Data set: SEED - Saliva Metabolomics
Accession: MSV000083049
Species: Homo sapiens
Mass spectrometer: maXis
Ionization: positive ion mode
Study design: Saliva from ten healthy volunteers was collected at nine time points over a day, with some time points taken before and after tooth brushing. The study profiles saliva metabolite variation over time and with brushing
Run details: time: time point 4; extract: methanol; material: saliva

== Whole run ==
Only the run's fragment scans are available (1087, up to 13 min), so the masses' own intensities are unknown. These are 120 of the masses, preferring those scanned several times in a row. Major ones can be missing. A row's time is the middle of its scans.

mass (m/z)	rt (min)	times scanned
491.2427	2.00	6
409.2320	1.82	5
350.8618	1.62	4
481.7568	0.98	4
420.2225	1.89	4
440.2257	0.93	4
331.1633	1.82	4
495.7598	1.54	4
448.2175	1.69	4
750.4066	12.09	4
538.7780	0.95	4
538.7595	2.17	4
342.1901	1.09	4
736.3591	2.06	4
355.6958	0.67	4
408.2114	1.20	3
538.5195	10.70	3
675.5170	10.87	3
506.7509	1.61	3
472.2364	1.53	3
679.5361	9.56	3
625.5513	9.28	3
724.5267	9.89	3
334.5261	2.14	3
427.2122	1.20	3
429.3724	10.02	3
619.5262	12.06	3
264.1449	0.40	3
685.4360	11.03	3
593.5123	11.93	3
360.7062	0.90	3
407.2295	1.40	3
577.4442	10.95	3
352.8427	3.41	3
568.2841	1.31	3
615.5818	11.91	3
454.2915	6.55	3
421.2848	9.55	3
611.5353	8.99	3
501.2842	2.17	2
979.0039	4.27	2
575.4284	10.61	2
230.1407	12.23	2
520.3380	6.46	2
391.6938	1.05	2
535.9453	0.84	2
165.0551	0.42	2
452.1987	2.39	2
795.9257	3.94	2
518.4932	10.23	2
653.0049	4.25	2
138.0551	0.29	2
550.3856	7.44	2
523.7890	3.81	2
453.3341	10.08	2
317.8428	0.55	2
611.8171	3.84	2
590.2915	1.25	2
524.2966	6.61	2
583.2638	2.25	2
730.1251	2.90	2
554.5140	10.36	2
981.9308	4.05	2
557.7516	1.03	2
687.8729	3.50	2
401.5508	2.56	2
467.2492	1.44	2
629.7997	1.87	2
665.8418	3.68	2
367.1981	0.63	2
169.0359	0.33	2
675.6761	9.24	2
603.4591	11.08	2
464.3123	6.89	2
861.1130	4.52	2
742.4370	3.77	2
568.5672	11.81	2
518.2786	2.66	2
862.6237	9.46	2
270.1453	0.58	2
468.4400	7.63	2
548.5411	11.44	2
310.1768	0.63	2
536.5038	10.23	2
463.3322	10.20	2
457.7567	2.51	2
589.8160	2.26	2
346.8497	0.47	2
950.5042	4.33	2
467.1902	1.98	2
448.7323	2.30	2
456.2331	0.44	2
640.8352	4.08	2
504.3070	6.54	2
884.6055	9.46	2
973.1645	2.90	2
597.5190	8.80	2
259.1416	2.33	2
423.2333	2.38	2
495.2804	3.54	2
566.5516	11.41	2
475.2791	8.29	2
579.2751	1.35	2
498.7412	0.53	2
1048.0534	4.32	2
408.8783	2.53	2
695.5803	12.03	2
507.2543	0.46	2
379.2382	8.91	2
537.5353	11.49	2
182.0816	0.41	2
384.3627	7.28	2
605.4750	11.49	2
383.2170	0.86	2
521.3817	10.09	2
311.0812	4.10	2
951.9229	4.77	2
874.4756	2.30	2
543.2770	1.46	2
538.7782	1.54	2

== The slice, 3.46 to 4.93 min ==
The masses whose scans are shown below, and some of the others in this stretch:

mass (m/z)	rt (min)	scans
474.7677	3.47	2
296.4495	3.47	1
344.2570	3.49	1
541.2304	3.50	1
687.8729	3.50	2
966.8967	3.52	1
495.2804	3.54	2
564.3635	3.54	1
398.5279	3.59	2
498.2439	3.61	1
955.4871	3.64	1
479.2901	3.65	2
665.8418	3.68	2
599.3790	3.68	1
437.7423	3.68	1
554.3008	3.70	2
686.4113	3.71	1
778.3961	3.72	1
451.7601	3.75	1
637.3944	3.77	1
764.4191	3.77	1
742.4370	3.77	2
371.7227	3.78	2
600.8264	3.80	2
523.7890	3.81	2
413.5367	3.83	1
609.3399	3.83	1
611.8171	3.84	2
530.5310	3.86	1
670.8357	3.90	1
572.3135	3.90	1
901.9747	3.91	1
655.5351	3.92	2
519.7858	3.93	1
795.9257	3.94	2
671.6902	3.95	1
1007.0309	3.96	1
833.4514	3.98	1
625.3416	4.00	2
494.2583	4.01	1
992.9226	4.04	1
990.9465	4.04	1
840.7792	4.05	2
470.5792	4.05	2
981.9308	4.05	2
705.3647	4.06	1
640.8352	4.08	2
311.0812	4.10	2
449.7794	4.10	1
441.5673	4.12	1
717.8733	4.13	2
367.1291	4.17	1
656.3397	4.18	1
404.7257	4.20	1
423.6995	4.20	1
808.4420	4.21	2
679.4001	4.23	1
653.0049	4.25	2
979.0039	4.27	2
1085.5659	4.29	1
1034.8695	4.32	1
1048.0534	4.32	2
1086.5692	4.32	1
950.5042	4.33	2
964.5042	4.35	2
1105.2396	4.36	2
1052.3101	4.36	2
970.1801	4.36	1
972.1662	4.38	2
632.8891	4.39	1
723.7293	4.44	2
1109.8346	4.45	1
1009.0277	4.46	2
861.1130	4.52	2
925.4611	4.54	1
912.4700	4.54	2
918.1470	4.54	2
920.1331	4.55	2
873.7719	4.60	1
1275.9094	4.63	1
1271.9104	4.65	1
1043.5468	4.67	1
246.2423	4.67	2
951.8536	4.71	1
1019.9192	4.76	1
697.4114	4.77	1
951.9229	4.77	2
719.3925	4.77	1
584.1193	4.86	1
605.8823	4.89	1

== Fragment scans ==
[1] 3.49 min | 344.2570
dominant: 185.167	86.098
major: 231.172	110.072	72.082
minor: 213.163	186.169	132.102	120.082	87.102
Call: Likely formula C17H33N3O4 ([M+H]+, ion C17H34N3O4+).
Peak formulas, by exact mass:
  72.082 = C4H10N+
  86.098 = C5H12N+
  110.072 = C5H8N3+
  120.082 = C8H10N+
  132.102 = C6H14NO2+
  213.163 = C16H21+
  231.172 = C11H23N2O3+
Possible structures for C17H33N3O4 [M+H]+ (probability):
  Val-Ile-Ile, CCC(C)C(NC(=O)C(NC(=O)C(N)C(C)C)C(C)CC)C(=O)O (0.06)
  Val-Ile-Leu, CCC(C)C(NC(=O)C(N)C(C)C)C(=O)NC(CC(C)C)C(=O)O (0.04)
  Val-Leu-Ile, CCC(C)C(NC(=O)C(CC(C)C)NC(=O)C(N)C(C)C)C(=O)O (0.03)
  something else (0.87)

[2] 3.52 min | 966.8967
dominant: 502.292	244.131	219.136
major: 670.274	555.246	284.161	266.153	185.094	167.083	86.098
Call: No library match. No confident formula. Small ions: 86.098 C5H12N+.

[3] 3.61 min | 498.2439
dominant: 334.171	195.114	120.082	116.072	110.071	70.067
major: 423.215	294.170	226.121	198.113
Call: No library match. No confident formula. Losses from the precursor: C2H5NO2 to 423.215. Small ions: 120.082 C8H10N+, 116.072 C5H10NO2+, 70.067 C4H8N+.

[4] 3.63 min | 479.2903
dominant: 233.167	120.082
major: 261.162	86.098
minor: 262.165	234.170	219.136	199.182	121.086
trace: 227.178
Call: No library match. No confident formula. Small ions: 120.082 C8H10N+, 86.098 C5H12N+.

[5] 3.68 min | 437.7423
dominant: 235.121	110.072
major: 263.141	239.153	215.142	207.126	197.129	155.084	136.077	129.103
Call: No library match. No confident formula. Small ions: 129.103 C6H13N2O+.

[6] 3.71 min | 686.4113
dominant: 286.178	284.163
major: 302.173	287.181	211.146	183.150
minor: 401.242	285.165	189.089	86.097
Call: Likely formula C31H55N7O10 ([M+H]+, ion C31H56N7O10+).
Peak formulas, by exact mass:
  86.097 = C5H12N+
  183.150 = C10H19N2O+

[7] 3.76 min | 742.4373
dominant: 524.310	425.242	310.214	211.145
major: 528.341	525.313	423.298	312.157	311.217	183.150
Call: Likely formula C34H59N7O11 ([M+H]+, ion C34H60N7O11+).
Peak formulas, by exact mass:
  183.150 = C10H19N2O+
  211.145 = C11H19N2O2+
  310.214 = C16H28N3O3+

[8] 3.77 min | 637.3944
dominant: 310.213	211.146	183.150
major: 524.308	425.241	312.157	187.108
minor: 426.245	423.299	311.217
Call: Likely formula C31H52N6O8 ([M+H]+, ion C31H53N6O8+).
Peak formulas, by exact mass:
  183.150 = C10H19N2O+
  187.108 = C8H15N2O3+
  211.146 = C11H19N2O2+
  310.213 = C16H28N3O3+
  312.157 = C14H22N3O5+
  425.241 = C20H33N4O6+
  524.308 = C25H42N5O7+

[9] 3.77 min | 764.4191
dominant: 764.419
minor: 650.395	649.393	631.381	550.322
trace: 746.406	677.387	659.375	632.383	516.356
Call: Comes out with scan 7, and the two masses fit one molecule, C34H59N7O11, as [M+H]+ there and [M+Na]+ here. The ion is then C34H59N7NaO11+.
Peak formulas, by exact mass:
  746.406 = C34H57N7NaO10+ loss of H2O
  764.419 = C34H59N7NaO11+ precursor

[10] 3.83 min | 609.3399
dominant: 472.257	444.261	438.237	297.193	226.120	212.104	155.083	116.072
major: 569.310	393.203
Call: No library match. No confident formula. Small ions: 116.072 C5H10NO2+.

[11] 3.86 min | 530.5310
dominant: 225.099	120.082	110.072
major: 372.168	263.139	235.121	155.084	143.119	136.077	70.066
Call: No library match. No confident formula. Small ions: 143.119 C7H15N2O+, 136.077 C8H10NO+, 120.082 C8H10N+, 70.066 C4H8N+.

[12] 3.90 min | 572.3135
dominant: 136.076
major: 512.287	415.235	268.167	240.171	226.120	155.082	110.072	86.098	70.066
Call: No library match. No confident formula. Small ions: 86.098 C5H12N+, 70.066 C4H8N+.

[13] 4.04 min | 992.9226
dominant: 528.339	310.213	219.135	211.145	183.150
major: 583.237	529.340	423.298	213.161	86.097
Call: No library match. No confident formula. Small ions: 86.097 C5H12N+.

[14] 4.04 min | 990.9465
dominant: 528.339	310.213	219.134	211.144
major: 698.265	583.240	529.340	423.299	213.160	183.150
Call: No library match. No confident formula.

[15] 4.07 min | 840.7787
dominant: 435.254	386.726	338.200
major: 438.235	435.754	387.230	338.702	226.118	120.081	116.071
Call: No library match. No confident formula. Small ions: 120.081 C8H10N+, 116.071 C5H10NO2+.

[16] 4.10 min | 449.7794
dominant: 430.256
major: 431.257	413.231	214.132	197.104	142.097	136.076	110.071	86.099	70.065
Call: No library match. No confident formula. Small ions: 70.065 C4H8N+.

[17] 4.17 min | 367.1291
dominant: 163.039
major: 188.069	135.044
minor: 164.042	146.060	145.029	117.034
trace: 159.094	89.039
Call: Level 2: N-Caffeoyltryptophan | C20H18N2O5 | [M+H]+ | O=C(C=Cc1ccc(O)c(O)c1)NC(Cc1c[nH]c2ccccc12)C(=O)O No standard was run, so an isomer is possible.
Peak formulas, by exact mass:
  89.039 = C7H5+
  117.034 = C8H5O+
  135.044 = C8H7O2+ from *C=Cc1ccc(O)c(O)c1
  145.029 = C9H5O2+
  146.060 = C9H8NO+
  163.039 = C9H7O3+ caffeoyl acylium

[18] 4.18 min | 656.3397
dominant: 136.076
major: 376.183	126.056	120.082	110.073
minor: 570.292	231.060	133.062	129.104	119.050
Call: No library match. No confident formula. Small ions: 120.082 C8H10N+.

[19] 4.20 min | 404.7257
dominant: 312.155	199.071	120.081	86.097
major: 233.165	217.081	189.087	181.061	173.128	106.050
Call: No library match. No confident formula. Small ions: 120.081 C8H10N+, 106.050 C3H8NO3+, 86.097 C5H12N+.

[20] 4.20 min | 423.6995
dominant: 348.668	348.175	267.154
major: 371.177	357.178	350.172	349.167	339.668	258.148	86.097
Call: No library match. No confident formula. Losses from the precursor: C2H5NO2 to 348.668. Small ions: 86.097 C5H12N+.

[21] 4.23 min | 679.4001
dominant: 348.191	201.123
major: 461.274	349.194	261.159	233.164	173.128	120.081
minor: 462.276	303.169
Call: Likely formula C33H54N6O9 ([M+H]+, ion C33H55N6O9+). Class: Polypeptides.
Peak formulas, by exact mass:
  120.081 = C8H10N+
  173.128 = C8H17N2O2+
  201.123 = C9H17N2O3+
  261.159 = C15H21N2O2+

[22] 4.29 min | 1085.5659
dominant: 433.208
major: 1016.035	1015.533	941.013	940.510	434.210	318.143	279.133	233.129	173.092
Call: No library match. No confident formula.

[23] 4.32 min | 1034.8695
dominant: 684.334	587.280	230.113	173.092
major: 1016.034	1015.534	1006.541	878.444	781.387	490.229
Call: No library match. No confident formula.

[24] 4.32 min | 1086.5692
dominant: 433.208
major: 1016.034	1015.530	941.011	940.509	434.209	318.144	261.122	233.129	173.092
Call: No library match. No confident formula. Losses from the precursor: C6H10O4 to 940.509.

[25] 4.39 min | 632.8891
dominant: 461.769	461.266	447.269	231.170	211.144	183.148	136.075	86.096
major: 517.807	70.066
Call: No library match. No confident formula. Small ions: 86.096 C5H12N+, 70.066 C4H8N+.

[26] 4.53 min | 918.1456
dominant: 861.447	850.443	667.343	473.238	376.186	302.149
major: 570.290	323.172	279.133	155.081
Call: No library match. No confident formula.

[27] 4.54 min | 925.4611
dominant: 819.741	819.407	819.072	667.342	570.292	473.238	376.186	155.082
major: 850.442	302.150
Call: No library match. No confident formula.

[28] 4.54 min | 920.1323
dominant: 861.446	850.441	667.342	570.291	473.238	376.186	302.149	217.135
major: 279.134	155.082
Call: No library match. No confident formula.

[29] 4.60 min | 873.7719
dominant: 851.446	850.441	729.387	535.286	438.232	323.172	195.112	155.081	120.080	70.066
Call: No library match. No confident formula. Small ions: 70.066 C4H8N+.

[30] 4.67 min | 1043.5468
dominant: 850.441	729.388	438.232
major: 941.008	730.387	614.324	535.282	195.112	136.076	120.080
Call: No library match. No confident formula.

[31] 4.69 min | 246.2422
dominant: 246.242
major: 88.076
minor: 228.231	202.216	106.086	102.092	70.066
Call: Ion formula C14H32NO2+; adduct and structure open.
Peak formulas, by exact mass:
  202.216 = C12H28NO+ loss of C2H4O
  246.242 = C14H32NO2+ precursor

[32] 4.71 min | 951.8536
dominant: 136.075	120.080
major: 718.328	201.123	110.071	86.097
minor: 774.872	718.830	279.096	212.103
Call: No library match. No confident formula. Small ions: 86.097 C5H12N+.

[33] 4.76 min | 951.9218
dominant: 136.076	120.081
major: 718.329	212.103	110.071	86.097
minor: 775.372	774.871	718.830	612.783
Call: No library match. No confident formula. Small ions: 120.081 C8H10N+, 86.097 C5H12N+.

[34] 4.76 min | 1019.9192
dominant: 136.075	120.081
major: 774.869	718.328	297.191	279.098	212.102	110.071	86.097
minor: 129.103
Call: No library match. No confident formula. Small ions: 120.081 C8H10N+, 86.097 C5H12N+.

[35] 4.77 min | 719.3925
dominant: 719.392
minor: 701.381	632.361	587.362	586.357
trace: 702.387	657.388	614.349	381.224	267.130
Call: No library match. No confident formula. Losses from the precursor: H2O to 701.381.

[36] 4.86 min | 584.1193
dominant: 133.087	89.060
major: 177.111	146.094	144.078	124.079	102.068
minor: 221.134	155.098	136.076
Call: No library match. No confident formula. Small ions: 89.060 C4H9O2+.

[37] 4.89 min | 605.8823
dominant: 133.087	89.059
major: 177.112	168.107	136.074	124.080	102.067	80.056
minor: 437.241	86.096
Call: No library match. No confident formula. Small ions: 133.087 C6H13O3+, 89.059 C4H9O2+, 86.096 C5H12N+.

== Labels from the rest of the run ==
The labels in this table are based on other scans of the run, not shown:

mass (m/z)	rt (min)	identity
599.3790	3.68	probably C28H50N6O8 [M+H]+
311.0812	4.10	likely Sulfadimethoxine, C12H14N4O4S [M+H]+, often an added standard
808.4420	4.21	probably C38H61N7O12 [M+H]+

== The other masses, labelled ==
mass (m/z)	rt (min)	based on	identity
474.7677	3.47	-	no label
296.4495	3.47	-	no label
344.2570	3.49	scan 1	probably C17H33N3O4 [M+H]+
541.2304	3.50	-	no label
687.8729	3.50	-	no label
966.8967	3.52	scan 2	no label
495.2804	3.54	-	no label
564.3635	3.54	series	probably a PEG-type polymer or detergent, in a series with steps of C2H4O
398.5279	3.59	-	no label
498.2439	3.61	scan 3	no label
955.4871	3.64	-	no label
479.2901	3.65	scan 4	no label
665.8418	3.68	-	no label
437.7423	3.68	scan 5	no label
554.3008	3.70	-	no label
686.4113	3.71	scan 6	probably C31H55N7O10 [M+H]+
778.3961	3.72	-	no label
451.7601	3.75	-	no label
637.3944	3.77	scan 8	probably C31H52N6O8 [M+H]+
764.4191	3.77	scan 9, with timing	probably [M+Na]+ of the molecule that gives 742.4370 (C34H59N7O11)
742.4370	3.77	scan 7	probably C34H59N7O11 [M+H]+
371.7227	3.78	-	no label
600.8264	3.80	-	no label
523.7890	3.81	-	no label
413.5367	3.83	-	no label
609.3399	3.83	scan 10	no label
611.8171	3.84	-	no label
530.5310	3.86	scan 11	no label
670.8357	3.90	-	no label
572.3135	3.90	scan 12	no label
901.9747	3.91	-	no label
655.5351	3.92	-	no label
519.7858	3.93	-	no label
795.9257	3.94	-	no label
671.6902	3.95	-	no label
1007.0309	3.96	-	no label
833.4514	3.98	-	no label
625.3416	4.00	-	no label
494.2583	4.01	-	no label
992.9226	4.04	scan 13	no label
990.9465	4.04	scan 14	no label
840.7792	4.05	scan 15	no label
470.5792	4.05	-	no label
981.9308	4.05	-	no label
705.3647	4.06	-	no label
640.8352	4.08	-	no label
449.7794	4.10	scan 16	no label
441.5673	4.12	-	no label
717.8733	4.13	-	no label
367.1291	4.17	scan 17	putatively N-Caffeoyltryptophan, C20H18N2O5 [M+H]+
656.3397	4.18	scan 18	no label
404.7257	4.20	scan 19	no label
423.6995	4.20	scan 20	no label
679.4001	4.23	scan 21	probably C33H54N6O9 [M+H]+
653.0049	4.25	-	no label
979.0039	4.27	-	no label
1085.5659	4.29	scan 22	no label
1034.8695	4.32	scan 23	no label
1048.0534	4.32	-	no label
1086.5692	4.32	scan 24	no label
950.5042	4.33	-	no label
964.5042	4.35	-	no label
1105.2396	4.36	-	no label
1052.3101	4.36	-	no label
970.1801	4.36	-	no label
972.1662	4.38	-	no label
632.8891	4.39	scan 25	no label
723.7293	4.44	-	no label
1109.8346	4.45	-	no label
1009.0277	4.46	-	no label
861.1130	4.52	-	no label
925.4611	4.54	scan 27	no label
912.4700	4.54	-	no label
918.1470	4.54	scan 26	no label
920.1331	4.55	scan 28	no label
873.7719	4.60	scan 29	no label
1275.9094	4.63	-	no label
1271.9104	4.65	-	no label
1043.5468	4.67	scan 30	no label
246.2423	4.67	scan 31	C14H32NO2+
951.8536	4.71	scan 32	no label
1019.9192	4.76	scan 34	no label
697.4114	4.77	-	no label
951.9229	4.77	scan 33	no label
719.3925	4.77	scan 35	no label
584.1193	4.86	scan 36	no label
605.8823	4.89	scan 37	no label

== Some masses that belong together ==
- At 3.77 min, 2 masses probably come from one molecule, C34H59N7O11: 742.4370 [M+H]+ and 764.4191 [M+Na]+.